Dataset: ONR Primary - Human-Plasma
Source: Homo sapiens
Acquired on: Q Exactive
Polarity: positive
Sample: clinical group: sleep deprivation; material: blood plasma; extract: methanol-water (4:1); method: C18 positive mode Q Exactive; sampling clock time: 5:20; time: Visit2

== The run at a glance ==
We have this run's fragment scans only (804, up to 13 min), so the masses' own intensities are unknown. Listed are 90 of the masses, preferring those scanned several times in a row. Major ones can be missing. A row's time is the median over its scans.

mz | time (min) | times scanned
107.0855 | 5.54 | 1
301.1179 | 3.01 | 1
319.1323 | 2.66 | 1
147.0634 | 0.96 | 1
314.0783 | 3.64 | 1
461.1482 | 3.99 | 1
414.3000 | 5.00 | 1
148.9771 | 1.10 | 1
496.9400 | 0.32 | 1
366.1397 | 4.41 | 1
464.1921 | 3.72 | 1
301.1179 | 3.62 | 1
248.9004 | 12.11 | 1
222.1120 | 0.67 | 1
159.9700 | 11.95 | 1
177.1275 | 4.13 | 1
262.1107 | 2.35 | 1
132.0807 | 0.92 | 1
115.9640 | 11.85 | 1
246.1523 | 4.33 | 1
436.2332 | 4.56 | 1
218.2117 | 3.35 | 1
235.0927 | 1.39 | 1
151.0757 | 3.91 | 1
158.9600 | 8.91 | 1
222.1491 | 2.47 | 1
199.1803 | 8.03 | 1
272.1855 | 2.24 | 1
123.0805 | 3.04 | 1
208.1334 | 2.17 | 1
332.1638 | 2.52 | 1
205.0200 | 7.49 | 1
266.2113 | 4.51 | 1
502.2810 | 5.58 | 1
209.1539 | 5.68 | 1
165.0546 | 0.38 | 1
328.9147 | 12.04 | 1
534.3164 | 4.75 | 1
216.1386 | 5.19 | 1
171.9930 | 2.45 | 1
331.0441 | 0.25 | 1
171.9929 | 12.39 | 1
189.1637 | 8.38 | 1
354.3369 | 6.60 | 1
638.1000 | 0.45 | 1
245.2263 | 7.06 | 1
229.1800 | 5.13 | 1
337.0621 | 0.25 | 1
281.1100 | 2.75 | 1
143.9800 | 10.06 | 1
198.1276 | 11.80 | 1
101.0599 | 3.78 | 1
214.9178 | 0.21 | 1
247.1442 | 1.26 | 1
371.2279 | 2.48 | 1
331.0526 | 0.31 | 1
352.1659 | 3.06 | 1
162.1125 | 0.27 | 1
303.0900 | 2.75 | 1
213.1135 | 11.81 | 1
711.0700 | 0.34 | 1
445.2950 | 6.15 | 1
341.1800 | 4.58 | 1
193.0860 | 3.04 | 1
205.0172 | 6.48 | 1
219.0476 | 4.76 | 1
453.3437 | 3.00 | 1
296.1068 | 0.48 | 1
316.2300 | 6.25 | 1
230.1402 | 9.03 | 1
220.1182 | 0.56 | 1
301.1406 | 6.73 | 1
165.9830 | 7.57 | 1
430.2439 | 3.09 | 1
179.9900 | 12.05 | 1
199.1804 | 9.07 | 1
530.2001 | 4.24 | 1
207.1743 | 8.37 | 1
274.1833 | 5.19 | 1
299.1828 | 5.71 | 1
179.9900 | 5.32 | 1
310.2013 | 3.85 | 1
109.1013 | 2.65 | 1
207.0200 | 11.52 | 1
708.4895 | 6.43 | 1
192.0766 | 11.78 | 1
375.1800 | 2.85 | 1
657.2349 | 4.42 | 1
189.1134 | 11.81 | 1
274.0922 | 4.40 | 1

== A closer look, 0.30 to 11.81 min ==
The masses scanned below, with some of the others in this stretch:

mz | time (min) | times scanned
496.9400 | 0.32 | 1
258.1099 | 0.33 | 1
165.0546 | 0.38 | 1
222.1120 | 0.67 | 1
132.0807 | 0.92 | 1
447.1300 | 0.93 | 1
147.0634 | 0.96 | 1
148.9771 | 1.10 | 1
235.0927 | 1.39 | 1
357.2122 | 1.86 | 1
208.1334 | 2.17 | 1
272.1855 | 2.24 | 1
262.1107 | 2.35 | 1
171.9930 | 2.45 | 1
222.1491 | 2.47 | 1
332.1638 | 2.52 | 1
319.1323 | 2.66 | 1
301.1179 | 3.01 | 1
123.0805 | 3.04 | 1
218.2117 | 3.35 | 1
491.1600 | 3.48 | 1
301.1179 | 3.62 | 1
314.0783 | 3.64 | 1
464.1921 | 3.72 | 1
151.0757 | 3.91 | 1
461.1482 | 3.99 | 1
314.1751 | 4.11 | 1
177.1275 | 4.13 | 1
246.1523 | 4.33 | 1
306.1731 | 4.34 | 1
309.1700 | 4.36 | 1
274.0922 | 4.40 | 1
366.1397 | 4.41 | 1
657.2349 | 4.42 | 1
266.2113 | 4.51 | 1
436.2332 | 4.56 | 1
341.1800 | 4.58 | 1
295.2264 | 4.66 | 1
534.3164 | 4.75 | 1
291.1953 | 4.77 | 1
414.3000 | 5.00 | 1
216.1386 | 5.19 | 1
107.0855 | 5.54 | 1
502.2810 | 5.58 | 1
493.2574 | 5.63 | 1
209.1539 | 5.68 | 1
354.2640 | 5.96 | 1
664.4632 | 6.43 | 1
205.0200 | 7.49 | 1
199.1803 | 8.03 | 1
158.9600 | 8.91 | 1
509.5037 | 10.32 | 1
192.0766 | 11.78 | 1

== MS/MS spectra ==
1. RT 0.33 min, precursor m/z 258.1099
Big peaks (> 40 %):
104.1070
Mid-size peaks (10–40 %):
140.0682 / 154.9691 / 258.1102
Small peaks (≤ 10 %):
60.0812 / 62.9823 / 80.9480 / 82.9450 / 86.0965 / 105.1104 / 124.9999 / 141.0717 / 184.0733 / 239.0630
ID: Ion formula C8H21NO6P+; adduct and structure open. Class: Glycerophospholipids.
Fragment ions: 86.0965 C5H12N+; 104.1070 C5H14NO+; 124.9999 C2H6O4P+; 184.0733 C5H15NO4P+ (C3H6O2 lost); 258.1102 C8H21NO6P+ precursor

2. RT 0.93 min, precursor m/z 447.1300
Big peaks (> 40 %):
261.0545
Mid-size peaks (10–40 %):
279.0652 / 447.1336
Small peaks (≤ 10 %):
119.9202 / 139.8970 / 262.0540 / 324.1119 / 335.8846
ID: Ranked ion formulas (unconfirmed): C23H19N4O6+ 0.10. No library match.

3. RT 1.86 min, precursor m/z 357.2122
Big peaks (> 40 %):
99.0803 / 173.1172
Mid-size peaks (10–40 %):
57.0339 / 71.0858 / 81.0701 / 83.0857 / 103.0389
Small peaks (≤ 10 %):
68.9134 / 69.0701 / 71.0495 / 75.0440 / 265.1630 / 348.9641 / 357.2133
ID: [M+H]+ of C15H32O9; best candidate, uncertain: CCC(COCC(O)CO)(COCC(O)CO)COCC(O)CO. Class: Glycerolipids.
Possible structures for C15H32O9 [M+H]+ (probability): CCC(COCC(O)CO)(COCC(O)CO)COCC(O)CO, p=0.54; 3-[5,6-bis(2,3-dihydroxypropoxy)hexoxy]propane-1,2-diol, OCC(O)COCCCCC(COCC(O)CO)OCC(O)CO, p=0.04; CCC(COC(CO)CO)(COC(CO)CO)COC(CO)CO (in silico), p=0.04; something else, p=0.38
Fragment ions: 57.0339 C3H5O+; 69.0701 C5H9+; 71.0495 C4H7O+; 71.0858 C5H11+; 75.0440 C3H7O2+; 81.0701 C6H9+; 83.0857 C6H11+; 99.0803 C6H11O+; 103.0389 C4H7O3+; 173.1172 C9H17O3+; 357.2133 C15H33O9+ precursor

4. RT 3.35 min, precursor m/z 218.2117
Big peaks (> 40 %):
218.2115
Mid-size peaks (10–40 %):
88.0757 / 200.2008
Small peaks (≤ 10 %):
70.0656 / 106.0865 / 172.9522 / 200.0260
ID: Ion formula C12H28NO2+; adduct and structure open.
Fragment ions: 200.2008 C12H26NO+ (H2O lost); 218.2115 C12H28NO2+ precursor

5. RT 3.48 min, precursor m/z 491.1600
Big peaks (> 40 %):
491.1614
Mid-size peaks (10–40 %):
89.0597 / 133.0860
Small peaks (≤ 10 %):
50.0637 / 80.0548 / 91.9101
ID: Fragments with one fitting formula: 133.0860 C6H13O3+, 89.0597 C4H9O2+. Often a marker: 133.0860 (polyethylene glycol unit), 89.0597 (polyethylene glycol unit); isomers are possible. Ranked ion formulas (unconfirmed): C17H31O16+ 0.47. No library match.

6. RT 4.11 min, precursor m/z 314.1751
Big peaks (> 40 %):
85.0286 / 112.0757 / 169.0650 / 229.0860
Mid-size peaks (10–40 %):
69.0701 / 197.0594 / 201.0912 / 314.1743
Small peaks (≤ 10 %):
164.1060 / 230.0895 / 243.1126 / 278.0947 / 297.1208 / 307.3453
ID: Ion formula C19H24NO3+; adduct and structure open.
Fragment ions: 69.0701 C5H9+; 85.0286 C4H5O2+; 112.0757 C6H10NO+; 169.0650 C12H9O+; 197.0594 C13H9O2+; 201.0912 C13H13O2+; 229.0860 C14H13O3+ (C5H11N lost); 314.1743 C19H24NO3+ precursor

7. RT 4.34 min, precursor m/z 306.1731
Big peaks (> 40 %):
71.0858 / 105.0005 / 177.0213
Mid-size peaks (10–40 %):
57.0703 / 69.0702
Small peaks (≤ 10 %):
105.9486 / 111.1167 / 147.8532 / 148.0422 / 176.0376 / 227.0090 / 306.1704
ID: Ion formula C14H28NO4S+; adduct and structure open. Class: Carboxylic acids and derivatives.
Fragment ions: 57.0703 C4H9+; 69.0702 C5H9+; 71.0858 C5H11+; 105.0005 C3H5O2S+; 111.1167 C8H15+; 148.0422 C5H10NO2S+; 176.0376 C6H10NO3S+; 177.0213 C6H9O4S+; 306.1704 C14H28NO4S+ precursor

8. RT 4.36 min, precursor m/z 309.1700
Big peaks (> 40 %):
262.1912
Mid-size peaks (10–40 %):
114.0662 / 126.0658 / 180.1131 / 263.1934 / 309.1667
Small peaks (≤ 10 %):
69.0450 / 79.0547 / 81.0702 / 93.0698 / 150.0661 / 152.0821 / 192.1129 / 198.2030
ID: Fragments with one fitting formula: 152.0821 C7H10N3O+, 126.0658 C5H8N3O+, 114.0662 C4H8N3O+, 69.0450 C3H5N2+. Formula: undetermined. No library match.

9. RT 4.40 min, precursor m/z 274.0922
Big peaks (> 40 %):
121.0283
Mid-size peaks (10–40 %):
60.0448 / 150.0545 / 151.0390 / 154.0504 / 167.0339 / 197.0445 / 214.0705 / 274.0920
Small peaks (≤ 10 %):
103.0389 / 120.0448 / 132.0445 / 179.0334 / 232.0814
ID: Ion formula C11H16NO7+; adduct and structure open.
Fragment ions: 60.0448 C2H6NO+; 103.0389 C4H7O3+; 120.0448 C7H6NO+; 121.0283 C7H5O2+; 132.0445 C8H6NO+; 150.0545 C8H8NO2+; 151.0390 C8H7O3+; 154.0504 C7H8NO3+; 167.0339 C8H7O4+; 179.0334 C9H7O4+; 197.0445 C9H9O5+ (C2H7NO2 lost); 214.0705 C9H12NO5+ (C2H4O2 lost); 232.0814 C9H14NO6+ (C2H2O lost); 274.0920 C11H16NO7+ precursor

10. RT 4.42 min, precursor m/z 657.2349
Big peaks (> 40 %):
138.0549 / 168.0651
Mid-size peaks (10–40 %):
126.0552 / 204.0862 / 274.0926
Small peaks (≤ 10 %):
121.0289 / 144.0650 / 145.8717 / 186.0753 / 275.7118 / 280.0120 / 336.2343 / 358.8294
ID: Ion C25H41N2O18+, likely [M+H-H2O]+ of C25H42N2O19; structure open. Class: Organooxygen compounds.
Possible structures for C25H42N2O19 [M+H-H2O]+ (probability): Adgggg, CC(=O)NC1C(O)CC(OC2C(O)C(CO)OC(OC3C(O)C(CO)OC(O)C3NC(C)=O)C2O)(C(=O)O)OC1C(O)C(O)CO, p=0.10; beta-Galp-(1->3)-[beta-Neup5Ac-(2->6)]-GalpNAc, CC(=O)NC1C(O)CC(OCC2OC(O)C(NC(C)=O)C(OC3OC(CO)C(O)C(O)C3O)C2O)(C(=O)O)OC1C(O)C(O)CO, p=0.09; 3'-SLN, CC(=O)NC1C(O)OC(CO)C(OC2OC(CO)C(O)C(OC3(C(=O)O)CC(O)C(NC(C)=O)C(C(O)C(O)CO)O3)C2O)C1O, p=0.08; CC(=O)NC1C(O)OC(COC2(C(=O)O)CC(O)C(NC(C)=O)C(C(O)C(O)CO)O2)C(OC2OC(CO)C(O)C(O)C2O)C1O, p=0.07; something else, p=0.66
Fragment ions: 121.0289 C7H5O2+; 126.0552 C6H8NO2+; 138.0549 C7H8NO2+; 144.0650 C6H10NO3+; 168.0651 C8H10NO3+; 186.0753 C8H12NO4+; 204.0862 C8H14NO5+; 274.0926 C11H16NO7+

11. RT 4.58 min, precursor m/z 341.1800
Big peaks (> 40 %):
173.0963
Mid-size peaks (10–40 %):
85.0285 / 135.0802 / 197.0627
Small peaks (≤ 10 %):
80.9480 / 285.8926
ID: Fragments with one fitting formula: 135.0802 C9H11O+, 85.0285 C4H5O2+. Ranked ion formulas (unconfirmed): C14H29O9+ 0.45. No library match.

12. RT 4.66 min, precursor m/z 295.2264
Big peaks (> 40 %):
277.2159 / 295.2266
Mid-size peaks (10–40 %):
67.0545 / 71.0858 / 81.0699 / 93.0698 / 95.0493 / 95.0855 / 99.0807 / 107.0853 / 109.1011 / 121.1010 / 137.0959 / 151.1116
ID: [M+H]+ of C18H30O3. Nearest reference: FA 18:3;O; the fit is partial. Belongs to fatty acid.
Fragment ions: 67.0545 C5H7+; 71.0858 C5H11+; 81.0699 C6H9+; 93.0698 C7H9+; 95.0493 C6H7O+; 95.0855 C7H11+; 99.0807 C6H11O+; 107.0853 C8H11+; 109.1011 C8H13+; 121.1010 C9H13+; 137.0959 C9H13O+; 151.1116 C10H15O+; 277.2159 C18H29O2+ (H2O lost); 295.2266 C18H31O3+ precursor

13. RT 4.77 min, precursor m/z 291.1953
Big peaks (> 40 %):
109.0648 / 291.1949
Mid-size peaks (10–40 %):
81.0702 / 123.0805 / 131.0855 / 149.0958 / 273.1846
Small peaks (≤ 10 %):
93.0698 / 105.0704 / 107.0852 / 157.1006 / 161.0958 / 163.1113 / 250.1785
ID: Ion formula C18H27O3+; adduct and structure open.
Fragment ions: 81.0702 C6H9+; 93.0698 C7H9+; 105.0704 C8H9+; 107.0852 C8H11+; 109.0648 C7H9O+; 123.0805 C8H11O+; 131.0855 C10H11+; 149.0958 C10H13O+; 157.1006 C12H13+; 161.0958 C11H13O+; 163.1113 C11H15O+; 273.1846 C18H25O2+ (H2O lost); 291.1949 C18H27O3+ precursor

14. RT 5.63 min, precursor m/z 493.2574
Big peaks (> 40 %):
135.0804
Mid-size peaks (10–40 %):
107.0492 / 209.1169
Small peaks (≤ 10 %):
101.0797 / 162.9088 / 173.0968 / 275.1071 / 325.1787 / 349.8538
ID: Ion C30H37O6+, likely [M+H]+ of C30H36O6; structure open. Class: Benzene and substituted derivatives.
Possible structures for C30H36O6 [M+H]+ (probability): C=C(C)c1ccc(OCC(O)COc2ccc(C(C)(C)c3ccc(OCC(O)CO)cc3)cc2)cc1 (in silico), p=0.18; something else, p=0.82
Fragment ions: 107.0492 C7H7O+; 135.0804 C9H11O+; 173.0968 C12H13O+; 209.1169 C12H17O3+

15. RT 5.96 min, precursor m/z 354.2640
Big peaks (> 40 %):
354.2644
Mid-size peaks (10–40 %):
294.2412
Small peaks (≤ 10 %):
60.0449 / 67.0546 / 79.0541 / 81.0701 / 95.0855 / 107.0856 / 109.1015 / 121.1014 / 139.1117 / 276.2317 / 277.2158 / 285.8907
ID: Ion formula C20H36NO4+; adduct and structure open.
Fragment ions: 60.0449 C2H6NO+; 67.0546 C5H7+; 79.0541 C6H7+; 81.0701 C6H9+; 95.0855 C7H11+; 107.0856 C8H11+; 109.1015 C8H13+; 121.1014 C9H13+; 139.1117 C9H15O+; 276.2317 C18H30NO+ (C2H6O3 lost); 277.2158 C18H29O2+ (C2H7NO2 lost); 354.2644 C20H36NO4+ precursor

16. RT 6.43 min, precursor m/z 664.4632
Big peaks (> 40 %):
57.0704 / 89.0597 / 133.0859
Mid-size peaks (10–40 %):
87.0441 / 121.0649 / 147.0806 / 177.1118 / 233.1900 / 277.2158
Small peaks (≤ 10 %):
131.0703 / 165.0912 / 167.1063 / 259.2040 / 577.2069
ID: Ion C34H66NO11+, likely [M+NH4]+ of C34H62O11; structure open.
Possible structures for C34H62O11 [M+NH4]+ (probability): Oxtoxynol-10, CC(C)(C)CC(C)(C)c1ccc(OCCOCCOCCOCCOCCOCCOCCOCCOCCOCCO)cc1, p=0.48; CCCCCCCCc1ccc(OCCOCCOCCOCCOCCOCCOCCOCCOCCOCCO)cc1, p=0.10; something else, p=0.42
Fragment ions: 57.0704 C4H9+; 87.0441 C4H7O2+; 89.0597 C4H9O2+; 121.0649 C8H9O+; 133.0859 C6H13O3+; 147.0806 C10H11O+; 177.1118 C8H17O4+; 233.1900 C16H25O+; 277.2158 C18H29O2+

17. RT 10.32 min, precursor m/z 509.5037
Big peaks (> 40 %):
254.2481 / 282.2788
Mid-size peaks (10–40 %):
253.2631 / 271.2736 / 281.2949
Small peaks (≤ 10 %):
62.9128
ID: Ion C32H65N2O2+, likely [M+H]+ of C32H64N2O2; structure open. Class: Fatty Acyls.
Possible structures for C32H64N2O2 [M+H]+ (probability): N-[2-(tetradecanoylamino)ethyl]hexadecanamide, CCCCCCCCCCCCCCCC(=O)NCCNC(=O)CCCCCCCCCCCCC, p=0.50; something else, p=0.50
Fragment ions: 253.2631 C16H33N2+; 254.2481 C16H32NO+; 271.2736 C16H35N2O+; 281.2949 C18H37N2+; 282.2788 C18H36NO+

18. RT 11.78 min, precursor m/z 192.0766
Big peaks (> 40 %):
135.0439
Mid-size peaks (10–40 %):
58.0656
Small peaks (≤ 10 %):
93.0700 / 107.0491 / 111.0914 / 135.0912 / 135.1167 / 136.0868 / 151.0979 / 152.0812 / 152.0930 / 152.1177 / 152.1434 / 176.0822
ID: Ion C9H10N3O2+, likely [M+H]+ of C9H9N3O2; structure open.
Fragment ions: 107.0491 C7H7O+ (C2H3N3O lost); 135.0439 C8H7O2+ (CH3N3 lost); 136.0868 C7H10N3+ (C2O2 lost)

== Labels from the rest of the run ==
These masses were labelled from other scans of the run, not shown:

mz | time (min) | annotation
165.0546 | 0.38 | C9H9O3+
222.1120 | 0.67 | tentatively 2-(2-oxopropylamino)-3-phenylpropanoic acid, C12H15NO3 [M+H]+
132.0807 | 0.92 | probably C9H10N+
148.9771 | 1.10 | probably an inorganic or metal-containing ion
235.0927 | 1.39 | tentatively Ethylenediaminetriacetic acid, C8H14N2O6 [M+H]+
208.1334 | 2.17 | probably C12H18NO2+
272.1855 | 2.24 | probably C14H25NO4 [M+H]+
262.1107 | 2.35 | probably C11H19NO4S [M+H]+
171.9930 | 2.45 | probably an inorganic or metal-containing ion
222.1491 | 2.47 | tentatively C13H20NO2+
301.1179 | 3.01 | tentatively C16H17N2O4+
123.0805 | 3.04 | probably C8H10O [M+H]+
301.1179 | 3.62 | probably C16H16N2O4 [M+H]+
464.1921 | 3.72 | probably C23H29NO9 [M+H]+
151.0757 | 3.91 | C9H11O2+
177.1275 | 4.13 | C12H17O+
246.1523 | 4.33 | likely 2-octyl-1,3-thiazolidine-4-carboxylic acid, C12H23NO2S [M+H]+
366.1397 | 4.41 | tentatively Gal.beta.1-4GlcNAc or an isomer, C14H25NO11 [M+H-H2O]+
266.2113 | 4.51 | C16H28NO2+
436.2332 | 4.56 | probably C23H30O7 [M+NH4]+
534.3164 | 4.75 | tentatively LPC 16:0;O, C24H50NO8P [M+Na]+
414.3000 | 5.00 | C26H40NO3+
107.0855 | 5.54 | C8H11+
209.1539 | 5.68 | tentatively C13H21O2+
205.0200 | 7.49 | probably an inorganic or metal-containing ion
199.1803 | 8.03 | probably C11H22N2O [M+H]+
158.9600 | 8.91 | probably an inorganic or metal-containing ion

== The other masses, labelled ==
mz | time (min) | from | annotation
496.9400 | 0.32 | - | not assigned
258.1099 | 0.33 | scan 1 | C8H21NO6P+
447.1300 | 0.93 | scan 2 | not assigned
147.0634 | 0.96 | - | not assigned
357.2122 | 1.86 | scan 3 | tentatively CCC(COCC(O)CO)(COCC(O)CO)COCC(O)CO, C15H32O9 [M+H]+, usually a lab contaminant
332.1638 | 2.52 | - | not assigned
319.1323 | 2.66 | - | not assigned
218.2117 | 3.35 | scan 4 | C12H28NO2+
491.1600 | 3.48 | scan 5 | not assigned
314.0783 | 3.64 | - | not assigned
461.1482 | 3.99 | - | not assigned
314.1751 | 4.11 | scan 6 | C19H24NO3+
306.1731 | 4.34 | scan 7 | C14H28NO4S+
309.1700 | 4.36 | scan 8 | not assigned
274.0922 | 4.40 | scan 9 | C11H16NO7+
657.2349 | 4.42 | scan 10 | probably C25H42N2O19 [M+H-H2O]+
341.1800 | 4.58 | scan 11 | not assigned
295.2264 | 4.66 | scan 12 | tentatively FA 18:3;O or an isomer, C18H30O3 [M+H]+
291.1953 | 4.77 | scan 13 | C18H27O3+
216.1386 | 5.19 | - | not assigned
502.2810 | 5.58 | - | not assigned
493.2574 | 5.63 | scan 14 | probably C30H36O6 [M+H]+
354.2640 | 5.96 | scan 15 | C20H36NO4+
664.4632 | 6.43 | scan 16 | probably C34H62O11 [M+NH4]+, in a PEG-type series, so probably a contaminant
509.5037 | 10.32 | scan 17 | probably C32H64N2O2 [M+H]+
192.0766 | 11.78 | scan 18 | probably C9H9N3O2 [M+H]+